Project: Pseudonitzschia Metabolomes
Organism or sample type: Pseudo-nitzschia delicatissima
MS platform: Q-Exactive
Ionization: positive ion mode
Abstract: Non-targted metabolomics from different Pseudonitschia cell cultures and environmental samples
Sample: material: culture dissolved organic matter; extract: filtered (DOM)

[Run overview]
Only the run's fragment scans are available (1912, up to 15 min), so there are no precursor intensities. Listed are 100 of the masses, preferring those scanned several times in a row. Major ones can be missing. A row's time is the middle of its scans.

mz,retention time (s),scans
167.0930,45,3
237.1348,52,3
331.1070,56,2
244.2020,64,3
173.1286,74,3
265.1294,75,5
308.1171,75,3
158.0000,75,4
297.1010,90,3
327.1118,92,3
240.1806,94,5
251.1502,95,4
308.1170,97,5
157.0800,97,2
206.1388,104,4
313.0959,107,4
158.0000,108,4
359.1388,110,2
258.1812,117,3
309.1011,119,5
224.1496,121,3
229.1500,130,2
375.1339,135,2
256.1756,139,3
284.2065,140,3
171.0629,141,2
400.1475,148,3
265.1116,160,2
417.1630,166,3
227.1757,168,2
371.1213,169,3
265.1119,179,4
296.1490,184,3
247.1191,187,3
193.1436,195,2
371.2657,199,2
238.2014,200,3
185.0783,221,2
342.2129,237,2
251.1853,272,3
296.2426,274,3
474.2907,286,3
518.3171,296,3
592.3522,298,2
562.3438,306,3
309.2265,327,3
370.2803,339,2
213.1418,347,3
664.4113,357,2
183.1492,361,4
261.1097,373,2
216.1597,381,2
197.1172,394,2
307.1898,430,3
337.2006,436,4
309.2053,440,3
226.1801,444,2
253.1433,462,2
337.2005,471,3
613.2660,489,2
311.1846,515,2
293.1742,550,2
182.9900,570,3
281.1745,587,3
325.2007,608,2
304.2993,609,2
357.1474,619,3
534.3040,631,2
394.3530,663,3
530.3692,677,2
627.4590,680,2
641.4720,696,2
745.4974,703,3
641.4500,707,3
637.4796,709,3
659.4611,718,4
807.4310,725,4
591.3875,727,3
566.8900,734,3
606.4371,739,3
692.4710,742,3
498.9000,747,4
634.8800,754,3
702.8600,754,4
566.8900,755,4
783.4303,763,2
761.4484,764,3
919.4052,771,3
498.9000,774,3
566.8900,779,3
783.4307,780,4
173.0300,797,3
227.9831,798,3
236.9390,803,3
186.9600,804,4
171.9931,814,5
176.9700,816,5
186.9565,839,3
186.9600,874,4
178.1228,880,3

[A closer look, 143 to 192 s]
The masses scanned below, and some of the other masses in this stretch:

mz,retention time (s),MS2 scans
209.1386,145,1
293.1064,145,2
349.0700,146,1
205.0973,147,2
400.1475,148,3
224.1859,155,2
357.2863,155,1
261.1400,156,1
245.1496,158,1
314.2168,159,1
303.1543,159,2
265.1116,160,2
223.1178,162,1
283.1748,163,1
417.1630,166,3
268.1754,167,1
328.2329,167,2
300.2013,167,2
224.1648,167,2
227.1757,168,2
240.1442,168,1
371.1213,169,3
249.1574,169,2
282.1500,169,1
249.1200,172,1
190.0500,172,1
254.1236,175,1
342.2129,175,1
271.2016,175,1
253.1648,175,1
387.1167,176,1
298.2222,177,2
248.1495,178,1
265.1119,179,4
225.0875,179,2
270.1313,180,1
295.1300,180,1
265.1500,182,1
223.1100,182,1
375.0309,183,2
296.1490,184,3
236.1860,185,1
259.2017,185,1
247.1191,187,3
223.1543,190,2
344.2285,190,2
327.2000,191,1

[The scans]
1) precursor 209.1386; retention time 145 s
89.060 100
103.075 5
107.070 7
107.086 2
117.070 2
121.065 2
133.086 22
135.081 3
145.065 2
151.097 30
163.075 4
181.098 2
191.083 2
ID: C9H21O5+; most likely C9H20O5 as [M+H]+. No structure assigned. Likely class: Organooxygen compounds.
Fragment ions: 89.060 C4H9O2+ loss of C5H12O3; 103.075 C5H11O2+ loss of C4H10O3; 107.070 C4H11O3+ loss of C5H10O2; 133.086 C6H13O3+ loss of C3H8O2; 151.097 C6H15O4+ loss of C3H6O

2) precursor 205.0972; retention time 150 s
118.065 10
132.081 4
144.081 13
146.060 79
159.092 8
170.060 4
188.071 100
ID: C11H12N2O2, seen as [M+H]+. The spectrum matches Tryptophan, NC(Cc1c[nH]c2ccccc12)C(=O)O (MSI level 2). Ambiguous: O=C(O)CNCc1c[nH]c2ccccc12 fits too.
Fragment ions: 118.065 C8H8N+ loss of C3H5NO2; 132.081 C9H10N+ loss of C2H3NO2; 144.081 C10H10N+ loss of CH3NO2; 146.060 C9H8NO+ loss of C2H5NO; 159.092 C10H11N2+ loss of CH2O2; 170.060 C11H8NO+ loss of H2O + NH3; 188.071 C11H10NO2+ loss of NH3

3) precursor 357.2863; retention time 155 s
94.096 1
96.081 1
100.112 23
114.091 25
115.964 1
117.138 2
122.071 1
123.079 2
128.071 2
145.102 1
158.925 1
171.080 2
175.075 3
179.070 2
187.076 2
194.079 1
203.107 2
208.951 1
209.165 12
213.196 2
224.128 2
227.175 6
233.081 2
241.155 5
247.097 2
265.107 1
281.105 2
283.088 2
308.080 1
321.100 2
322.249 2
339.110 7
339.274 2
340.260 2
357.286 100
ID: C18H37N4O3+; most likely C18H36N4O3 as [M+H]+. No structure assigned.
Fragment ions: 96.081 C6H10N+; 100.112 C6H14N+; 114.091 C6H12NO+; 117.138 C6H17N2+; 122.071 C6H8N3+; 128.071 C6H10NO2+; 145.102 C11H13+; 171.080 C12H11O+; 175.075 C11H11O2+; 179.070 C10H11O3+; 187.076 C12H11O2+; 209.165 C12H21N2O+ loss of C6H16N2O2; 213.196 C12H25N2O+ loss of C6H12N2O2; 227.175 C12H23N2O2+ loss of C6H14N2O; 241.155 C12H21N2O3+ loss of C6H16N2; 322.249 C18H32N3O2+ loss of H2O + NH3; 340.260 C18H34N3O3+ loss of NH3; 357.286 precursor

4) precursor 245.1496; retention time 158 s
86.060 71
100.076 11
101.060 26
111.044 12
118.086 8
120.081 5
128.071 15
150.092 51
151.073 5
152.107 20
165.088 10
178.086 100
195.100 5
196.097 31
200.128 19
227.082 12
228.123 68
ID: Composition C11H21N2O4+; not identified further.
Fragment ions: 86.060 C4H8NO+ loss of C7H13NO3; 100.076 C5H10NO+ loss of C6H11NO3; 101.060 C5H9O2+ loss of C6H12N2O2; 111.044 C6H7O2+ loss of C5H14N2O2; 118.086 C5H12NO2+ loss of C6H9NO2; 120.081 C8H10N+; 128.071 C6H10NO2+ loss of C5H11NO2; 150.092 C9H12NO+; 152.107 C9H14NO+ loss of C2H7NO3; 178.086 C10H12NO2+; 196.097 C10H14NO3+; 200.128 C10H18NO3+ loss of CH3NO; 228.123 C11H18NO4+ loss of NH3

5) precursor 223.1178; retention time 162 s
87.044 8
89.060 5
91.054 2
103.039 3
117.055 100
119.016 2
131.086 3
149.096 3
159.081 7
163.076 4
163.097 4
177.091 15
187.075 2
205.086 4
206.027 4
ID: C9H19O6+; most likely C9H18O6 as [M+H]+. No structure assigned.
Fragment ions: 87.044 C4H7O2+ loss of C5H12O4; 89.060 C4H9O2+ loss of C5H10O4; 117.055 C5H9O3+ loss of C4H10O3

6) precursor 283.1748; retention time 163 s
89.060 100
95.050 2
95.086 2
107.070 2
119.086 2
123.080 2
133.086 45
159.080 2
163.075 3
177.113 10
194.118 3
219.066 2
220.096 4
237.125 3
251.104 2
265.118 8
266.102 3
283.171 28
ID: Likely Hexaethylene glycol, OCCOCCOCCOCCOCCOCCO (C12H26O7, [M+H]+). Likely class: Organooxygen compounds.
Candidates for C12H26O7 [M+H]+, with the chance of each: Hexaethylene glycol, OCCOCCOCCOCCOCCOCCO (0.81); not listed (0.19)
Fragment ions: 89.060 C4H9O2+ (piece *CCOCCO); 133.086 C6H13O3+ (piece *CCOCCOCCO); 177.113 C8H17O4+ (piece *CCOCCOCCOCCO)

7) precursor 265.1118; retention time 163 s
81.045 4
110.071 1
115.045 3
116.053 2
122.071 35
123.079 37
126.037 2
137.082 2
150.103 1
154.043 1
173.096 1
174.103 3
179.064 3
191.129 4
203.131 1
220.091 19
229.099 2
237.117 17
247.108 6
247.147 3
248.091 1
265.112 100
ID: Composition C12H17N4OS+; not identified further.
Fragment ions: 81.045 C4H5N2+ loss of C8H12N2OS; 116.053 C5H10NS+ loss of C7H7N3O; 122.071 C6H8N3+ loss of C6H9NOS; 123.079 C6H9N3+•; 126.037 C6H8NS+ loss of C6H9N3O; 137.082 C6H9N4+ loss of C6H8OS; 174.103 C10H12N3+ loss of C2H5NOS; 179.064 C9H11N2S+ loss of C3H6N2O; 191.129 C10H15N4+ loss of C2H2OS; 220.091 C11H14N3S+ loss of CH3NO; 237.117 C11H17N4S+ loss of CO; 265.112 precursor

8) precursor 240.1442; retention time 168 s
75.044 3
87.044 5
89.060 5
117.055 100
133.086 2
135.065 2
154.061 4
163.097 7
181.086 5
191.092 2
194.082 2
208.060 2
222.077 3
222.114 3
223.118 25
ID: Composition C9H22NO6+; not identified further. Likely class: Carboxylic acids and derivatives.
Fragment ions: 87.044 C4H7O2+; 89.060 C4H9O2+ loss of C5H13NO4; 117.055 C5H9O3+; 163.097 C7H15O4+ loss of C2H7NO2; 223.118 C9H19O6+ loss of NH3

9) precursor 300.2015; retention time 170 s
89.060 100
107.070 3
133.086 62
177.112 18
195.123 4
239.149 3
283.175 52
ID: Appears at about the same time as scan 6, and the two masses fit one molecule, C12H26O7, as [M+H]+ there and [M+NH4]+ here. C12H26O7, seen as [M+NH4]+; assigned to Hexaethylene glycol, OCCOCCOCCOCCOCCOCCO.
Candidates for C12H26O7 [M+NH4]+, with the chance of each: Hexaethylene glycol, OCCOCCOCCOCCOCCOCCO (0.95); not listed (0.05)
Fragment ions: 89.060 C4H9O2+ (piece *CCOCCO); 133.086 C6H13O3+ (piece *CCOCCOCCO); 195.123 C8H19O5+ (piece *OCCOCCOCCOCCO); 283.175 C12H27O7+ loss of NH3

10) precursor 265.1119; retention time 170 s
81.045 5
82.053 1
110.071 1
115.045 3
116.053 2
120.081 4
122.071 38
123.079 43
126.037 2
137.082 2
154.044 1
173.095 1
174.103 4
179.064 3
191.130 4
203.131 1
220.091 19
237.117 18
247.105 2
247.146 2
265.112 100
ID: Composition C12H17N4OS+; not identified further.
Fragment ions: 81.045 C4H5N2+ loss of C8H12N2OS; 116.053 C5H10NS+ loss of C7H7N3O; 120.081 C8H10N+ loss of C4H7N3OS; 122.071 C6H8N3+ loss of C6H9NOS; 123.079 C6H9N3+•; 174.103 C10H12N3+ loss of C2H5NOS; 179.064 C9H11N2S+ loss of C3H6N2O; 191.130 C10H15N4+ loss of C2H2OS; 220.091 C11H14N3S+ loss of CH3NO; 237.117 C11H17N4S+ loss of CO; 265.112 precursor

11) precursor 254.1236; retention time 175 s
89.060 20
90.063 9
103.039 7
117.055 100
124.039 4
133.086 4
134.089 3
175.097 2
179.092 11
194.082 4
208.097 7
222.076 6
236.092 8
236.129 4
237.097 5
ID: C9H20NO7+; most likely C9H16O7 as [M+NH4]+. No structure assigned. Likely class: Carboxylic acids and derivatives.
Fragment ions: 89.060 C4H9O2+ loss of C5H11NO5; 103.039 C4H7O3+ loss of C5H13NO4; 117.055 C5H9O3+ loss of C4H11NO4; 133.086 C6H13O3+ loss of C3H7NO4; 179.092 C7H15O5+ loss of C2H5NO2; 237.097 C9H17O7+ loss of NH3

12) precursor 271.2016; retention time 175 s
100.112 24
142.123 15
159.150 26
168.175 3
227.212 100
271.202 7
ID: C14H27N2O3+; most likely C14H26N2O3 as [M+H]+. No structure assigned. Likely class: Carboxylic acids and derivatives.
Fragment ions: 100.112 C6H14N+ loss of C8H13NO3; 142.123 C8H16NO+ loss of C6H11NO2; 159.150 C8H19N2O+ loss of C6H8O2; 227.212 C13H27N2O+ loss of CO2; 271.202 precursor

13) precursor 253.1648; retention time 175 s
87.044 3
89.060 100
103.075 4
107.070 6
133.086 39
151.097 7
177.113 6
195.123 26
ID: Composition C11H25O6+; not identified further. Likely class: Organooxygen compounds.
Fragment ions: 89.060 C4H9O2+ loss of C7H16O4; 107.070 C4H11O3+ loss of C7H14O3; 133.086 C6H13O3+ loss of C5H12O3; 151.097 C6H15O4+ loss of C5H10O2; 177.113 C8H17O4+ loss of C3H8O2; 195.123 C8H19O5+ loss of C3H6O

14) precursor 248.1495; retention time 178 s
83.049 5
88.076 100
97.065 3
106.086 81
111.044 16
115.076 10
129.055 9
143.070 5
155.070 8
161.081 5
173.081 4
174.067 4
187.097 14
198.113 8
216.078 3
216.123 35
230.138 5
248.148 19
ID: C11H22NO5+; most likely C11H21NO5 as [M+H]+. No structure assigned.
Candidates for C11H21NO5 [M+H]+, with the chance of each: 7-[bis(2-hydroxyethyl)amino]-7-oxoheptanoic acid, O=C(O)CCCCCC(=O)N(CCO)CCO (0.08); O=C(O)CCCCCC(=O)OCCNCCO (in silico) (0.06); not listed (0.86)
Fragment ions: 83.049 C5H7O+ loss of C6H15NO4; 88.076 C4H10NO+ loss of C7H12O4; 106.086 C4H12NO2+ loss of C7H10O3; 111.044 C6H7O2+; 115.076 C6H11O2+ loss of C5H11NO3; 129.055 C6H9O3+ loss of C5H13NO2; 143.070 C7H11O3+ loss of C4H11NO2; 155.070 C8H11O3+; 161.081 C7H13O4+ loss of C4H9NO; 173.081 C8H13O4+ loss of C3H9NO; 187.097 C9H15O4+ loss of C2H7NO; 198.113 C10H16NO3+; 216.123 C10H18NO4+ loss of CH4O; 248.148 precursor

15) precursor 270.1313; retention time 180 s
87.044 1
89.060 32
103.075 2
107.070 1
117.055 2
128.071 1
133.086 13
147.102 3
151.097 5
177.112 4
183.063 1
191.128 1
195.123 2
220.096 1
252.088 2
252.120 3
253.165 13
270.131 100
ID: Comes out with scan 14, and together they fit one molecule, C11H21NO5, as [M+H]+ there and [M+Na]+ here. That would make the ion C11H21NNaO5+.
Fragment ions: 87.044 C4H7O2+ loss of C7H14NNaO3; 89.060 C4H9O2+ loss of C7H12NNaO3; 103.075 C5H11O2+ loss of C6H10NNaO3; 117.055 C5H9O3+ loss of C6H12NNaO2; 128.071 C6H10NO2+ loss of C5H11NaO3; 133.086 C6H13O3+ loss of C5H8NNaO2; 147.102 C7H15O3+ loss of C4H6NNaO2; 151.097 C6H15O4+ loss of C5H6NNaO; 177.112 C8H17O4+ loss of C3H4NNaO; 183.063 C7H12NaO4+ loss of C4H9NO; 195.123 C8H19O5+ loss of C3H2NNa; 252.120 C11H19NNaO4+ loss of H2O; 270.131 precursor

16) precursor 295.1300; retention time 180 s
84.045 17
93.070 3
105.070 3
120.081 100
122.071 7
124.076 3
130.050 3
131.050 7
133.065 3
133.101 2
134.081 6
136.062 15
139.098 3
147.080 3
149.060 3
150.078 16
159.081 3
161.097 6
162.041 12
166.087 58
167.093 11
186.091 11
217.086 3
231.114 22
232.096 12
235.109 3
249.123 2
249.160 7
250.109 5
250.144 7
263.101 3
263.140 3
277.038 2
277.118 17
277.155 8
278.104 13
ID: Level 3: C14H18N2O5 | [M+H]+ | Glutamylphenylalanine or isomer | NC(CCC(=O)NC(Cc1ccccc1)C(=O)O)C(=O)O. Belongs to Carboxylic acids and derivatives.
Fragment ions: 84.045 C4H6NO+; 120.081 C8H10N+ loss of C6H9NO5; 130.050 C5H8NO3+ loss of C9H11NO2; 131.050 C9H7O+ loss of C5H12N2O4; 149.060 C9H9O2+ loss of C5H10N2O3; 166.087 C9H12NO2+ loss of C5H7NO3; 186.091 C12H12NO+ loss of C2H7NO4; 232.096 C13H14NO3+ loss of CH5NO2; 278.104 C14H16NO5+ loss of NH3

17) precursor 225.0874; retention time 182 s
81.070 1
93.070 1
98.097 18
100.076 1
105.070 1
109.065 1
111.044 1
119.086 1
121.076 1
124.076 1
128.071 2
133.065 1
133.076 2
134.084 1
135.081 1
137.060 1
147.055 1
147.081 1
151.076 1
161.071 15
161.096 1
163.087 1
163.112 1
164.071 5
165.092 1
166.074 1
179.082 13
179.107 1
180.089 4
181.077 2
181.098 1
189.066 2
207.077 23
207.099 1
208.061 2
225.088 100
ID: Composition C10H13N2O4+; not identified further.
Candidates for C10H12N2O4 [M+H]+, with the chance of each: 3-[5-(2-carboxyethyl)pyrazin-2-yl]propanoic acid, O=C(O)CCc1cnc(CCC(=O)O)cn1 (0.20); not listed (0.80)
Fragment ions: 81.070 C6H9+ loss of C4H4N2O4; 100.076 C5H10NO+ loss of C5H3NO3; 109.065 C7H9O+ loss of C3H4N2O3; 111.044 C6H7O2+ loss of C4H6N2O2; 119.086 C9H11+ loss of CH2N2O4; 124.076 C7H10NO+ loss of C3H3NO3; 128.071 C6H10NO2+ loss of C4H3NO2; 133.076 C8H9N2+ loss of C2H4O4; 147.055 C8H7N2O+ loss of C2H6O3; 151.076 C9H11O2+ loss of CH2N2O2; 161.071 C9H9N2O+ loss of CH2O2 + H2O; 164.071 C9H10NO2+ loss of CH3NO2; 179.082 C9H11N2O2+ loss of CH2O2; 180.089 C9H12N2O2+•; 181.098 C9H13N2O2+ loss of CO2; 189.066 C10H9N2O2+ loss of 2 H2O; 207.077 C10H11N2O3+ loss of H2O; 208.061 C10H10NO4+ loss of NH3; 225.088 precursor

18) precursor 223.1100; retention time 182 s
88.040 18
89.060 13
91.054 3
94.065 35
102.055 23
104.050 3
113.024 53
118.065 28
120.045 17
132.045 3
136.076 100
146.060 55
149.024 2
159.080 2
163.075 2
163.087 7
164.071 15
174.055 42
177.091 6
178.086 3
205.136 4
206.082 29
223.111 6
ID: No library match. Formula: undetermined. By mass alone: 136.076 C8H10NO+, 102.055 C4H8NO2+, 89.060 C4H9O2+, 88.040 C3H6NO2+. Often a marker: 136.076 (tyrosine immonium); isomers are possible.

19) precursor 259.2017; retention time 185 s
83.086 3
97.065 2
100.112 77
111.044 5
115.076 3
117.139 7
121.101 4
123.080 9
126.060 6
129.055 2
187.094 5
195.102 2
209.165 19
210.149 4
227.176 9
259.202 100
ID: C13H27N2O3+; most likely C13H26N2O3 as [M+H]+. No structure assigned. Likely class: Fatty Acyls.
Candidates for C13H26N2O3 [M+H]+, with the chance of each: methyl 6-(6-aminohexylamino)-6-oxohexanoate, COC(=O)CCCCC(=O)NCCCCCCN (0.45); 7-(6-aminohexylamino)-7-oxoheptanoic acid, NCCCCCCNC(=O)CCCCCC(=O)O (0.18); not listed (0.37)
Fragment ions: 83.086 C6H11+ loss of C7H16N2O3; 100.112 C6H14N+ loss of C7H13NO3; 111.044 C6H7O2+; 117.139 C6H17N2+ loss of C7H10O3; 121.101 C9H13+; 123.080 C8H11O+; 209.165 C12H21N2O+; 210.149 C12H20NO2+; 227.176 C12H23N2O2+ loss of CH4O; 259.202 precursor

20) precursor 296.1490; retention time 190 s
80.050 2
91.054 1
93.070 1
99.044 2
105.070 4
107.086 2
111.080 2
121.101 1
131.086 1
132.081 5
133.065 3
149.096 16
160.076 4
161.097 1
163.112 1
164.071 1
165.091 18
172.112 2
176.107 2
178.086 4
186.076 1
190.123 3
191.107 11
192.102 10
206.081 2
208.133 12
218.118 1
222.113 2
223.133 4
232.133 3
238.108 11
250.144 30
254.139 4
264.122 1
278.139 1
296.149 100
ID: C15H22NO5+; most likely C15H21NO5 as [M+H]+. No structure assigned.
Fragment ions: 80.050 C5H6N+; 93.070 C7H9+; 99.044 C5H7O2+ loss of C10H15NO3; 105.070 C8H9+ loss of C7H13NO5; 107.086 C8H11+ loss of C7H11NO5; 111.080 C7H11O+ loss of C8H11NO4; 132.081 C9H10N+ loss of C6H12O5; 133.065 C9H9O+ loss of C6H13NO4; 149.096 C10H13O+ loss of C5H9NO4; 160.076 C10H10NO+ loss of C5H12O4; 165.091 C10H13O2+ loss of C5H9NO3; 172.112 C12H14N+ loss of C3H8O5; 176.107 C11H14NO+ loss of C4H8O4; 178.086 C10H12NO2+ loss of C5H10O3; 186.076 C8H12NO4+ loss of C7H10O; 190.123 C12H16NO+ loss of C3H6O4; 191.107 C12H15O2+ loss of C3H7NO3; 192.102 C11H14NO2+ loss of C4H8O3; 206.081 C11H12NO3+ loss of C4H10O2; 208.133 C12H18NO2+ loss of C3H4O3; 218.118 C13H16NO2+ loss of C2H6O3; 222.113 C12H16NO3+ loss of C3H6O2; 223.133 C13H19O3+ loss of C2H3NO2; 232.133 C14H18NO2+ loss of CH2O2 + H2O; 238.108 C12H16NO4+ loss of C3H6O; 250.144 C14H20NO3+ loss of CH2O2; 254.139 C13H20NO4+ loss of C2H2O; 278.139 C15H20NO4+ loss of H2O; 296.149 precursor

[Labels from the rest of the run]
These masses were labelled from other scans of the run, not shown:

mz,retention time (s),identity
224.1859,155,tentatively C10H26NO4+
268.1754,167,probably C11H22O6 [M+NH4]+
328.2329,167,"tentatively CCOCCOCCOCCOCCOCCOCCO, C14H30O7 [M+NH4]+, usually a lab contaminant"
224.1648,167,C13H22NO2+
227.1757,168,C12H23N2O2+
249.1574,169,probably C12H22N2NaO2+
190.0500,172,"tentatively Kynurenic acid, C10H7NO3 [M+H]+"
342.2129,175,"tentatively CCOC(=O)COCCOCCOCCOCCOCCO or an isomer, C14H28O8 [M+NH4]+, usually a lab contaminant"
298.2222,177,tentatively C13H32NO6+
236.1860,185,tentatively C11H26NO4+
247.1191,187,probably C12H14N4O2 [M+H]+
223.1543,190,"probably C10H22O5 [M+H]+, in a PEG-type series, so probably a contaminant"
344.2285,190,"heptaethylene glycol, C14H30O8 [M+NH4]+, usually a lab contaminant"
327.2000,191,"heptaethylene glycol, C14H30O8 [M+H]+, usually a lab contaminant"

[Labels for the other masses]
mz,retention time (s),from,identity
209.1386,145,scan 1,probably C9H20O5 [M+H]+
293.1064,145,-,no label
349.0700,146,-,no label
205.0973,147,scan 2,"putatively Tryptophan or an isomer, C11H12N2O2 [M+H]+"
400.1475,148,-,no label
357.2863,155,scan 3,probably C18H36N4O3 [M+H]+
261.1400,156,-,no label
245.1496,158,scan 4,C11H21N2O4+
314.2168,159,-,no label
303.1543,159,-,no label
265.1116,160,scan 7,C12H17N4OS+
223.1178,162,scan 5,probably C9H18O6 [M+H]+
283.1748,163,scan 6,"likely Hexaethylene glycol, C12H26O7 [M+H]+, usually a lab contaminant"
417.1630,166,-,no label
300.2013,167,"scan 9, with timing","probably [M+NH4]+ of the molecule that gives 283.1748 (likely Hexaethylene glycol), usually a lab contaminant"
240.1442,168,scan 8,C9H22NO6+
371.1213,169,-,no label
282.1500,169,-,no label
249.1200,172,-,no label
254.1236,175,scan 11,probably C9H16O7 [M+NH4]+
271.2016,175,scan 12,probably C14H26N2O3 [M+H]+
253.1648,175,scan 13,C11H25O6+
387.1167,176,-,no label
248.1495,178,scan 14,probably C11H21NO5 [M+H]+
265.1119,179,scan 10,C12H17N4OS+
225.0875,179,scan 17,C10H13N2O4+
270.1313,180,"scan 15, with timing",probably [M+Na]+ of the molecule that gives 248.1495 (C11H21NO5)
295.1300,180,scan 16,"tentatively Glutamylphenylalanine or an isomer, C14H18N2O5 [M+H]+"
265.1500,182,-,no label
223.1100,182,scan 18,no label
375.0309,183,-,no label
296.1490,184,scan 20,probably C15H21NO5 [M+H]+
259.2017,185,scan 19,probably C13H26N2O3 [M+H]+

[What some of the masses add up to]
- At 163 s, 2 masses probably come from one molecule, likely Hexaethylene glycol (C12H26O7), usually a lab contaminant: 283.1748 [M+H]+ and 300.2013 [M+NH4]+.
- At 178 s, 2 masses probably come from one molecule, C11H21NO5: 248.1495 [M+H]+ and 270.1313 [M+Na]+.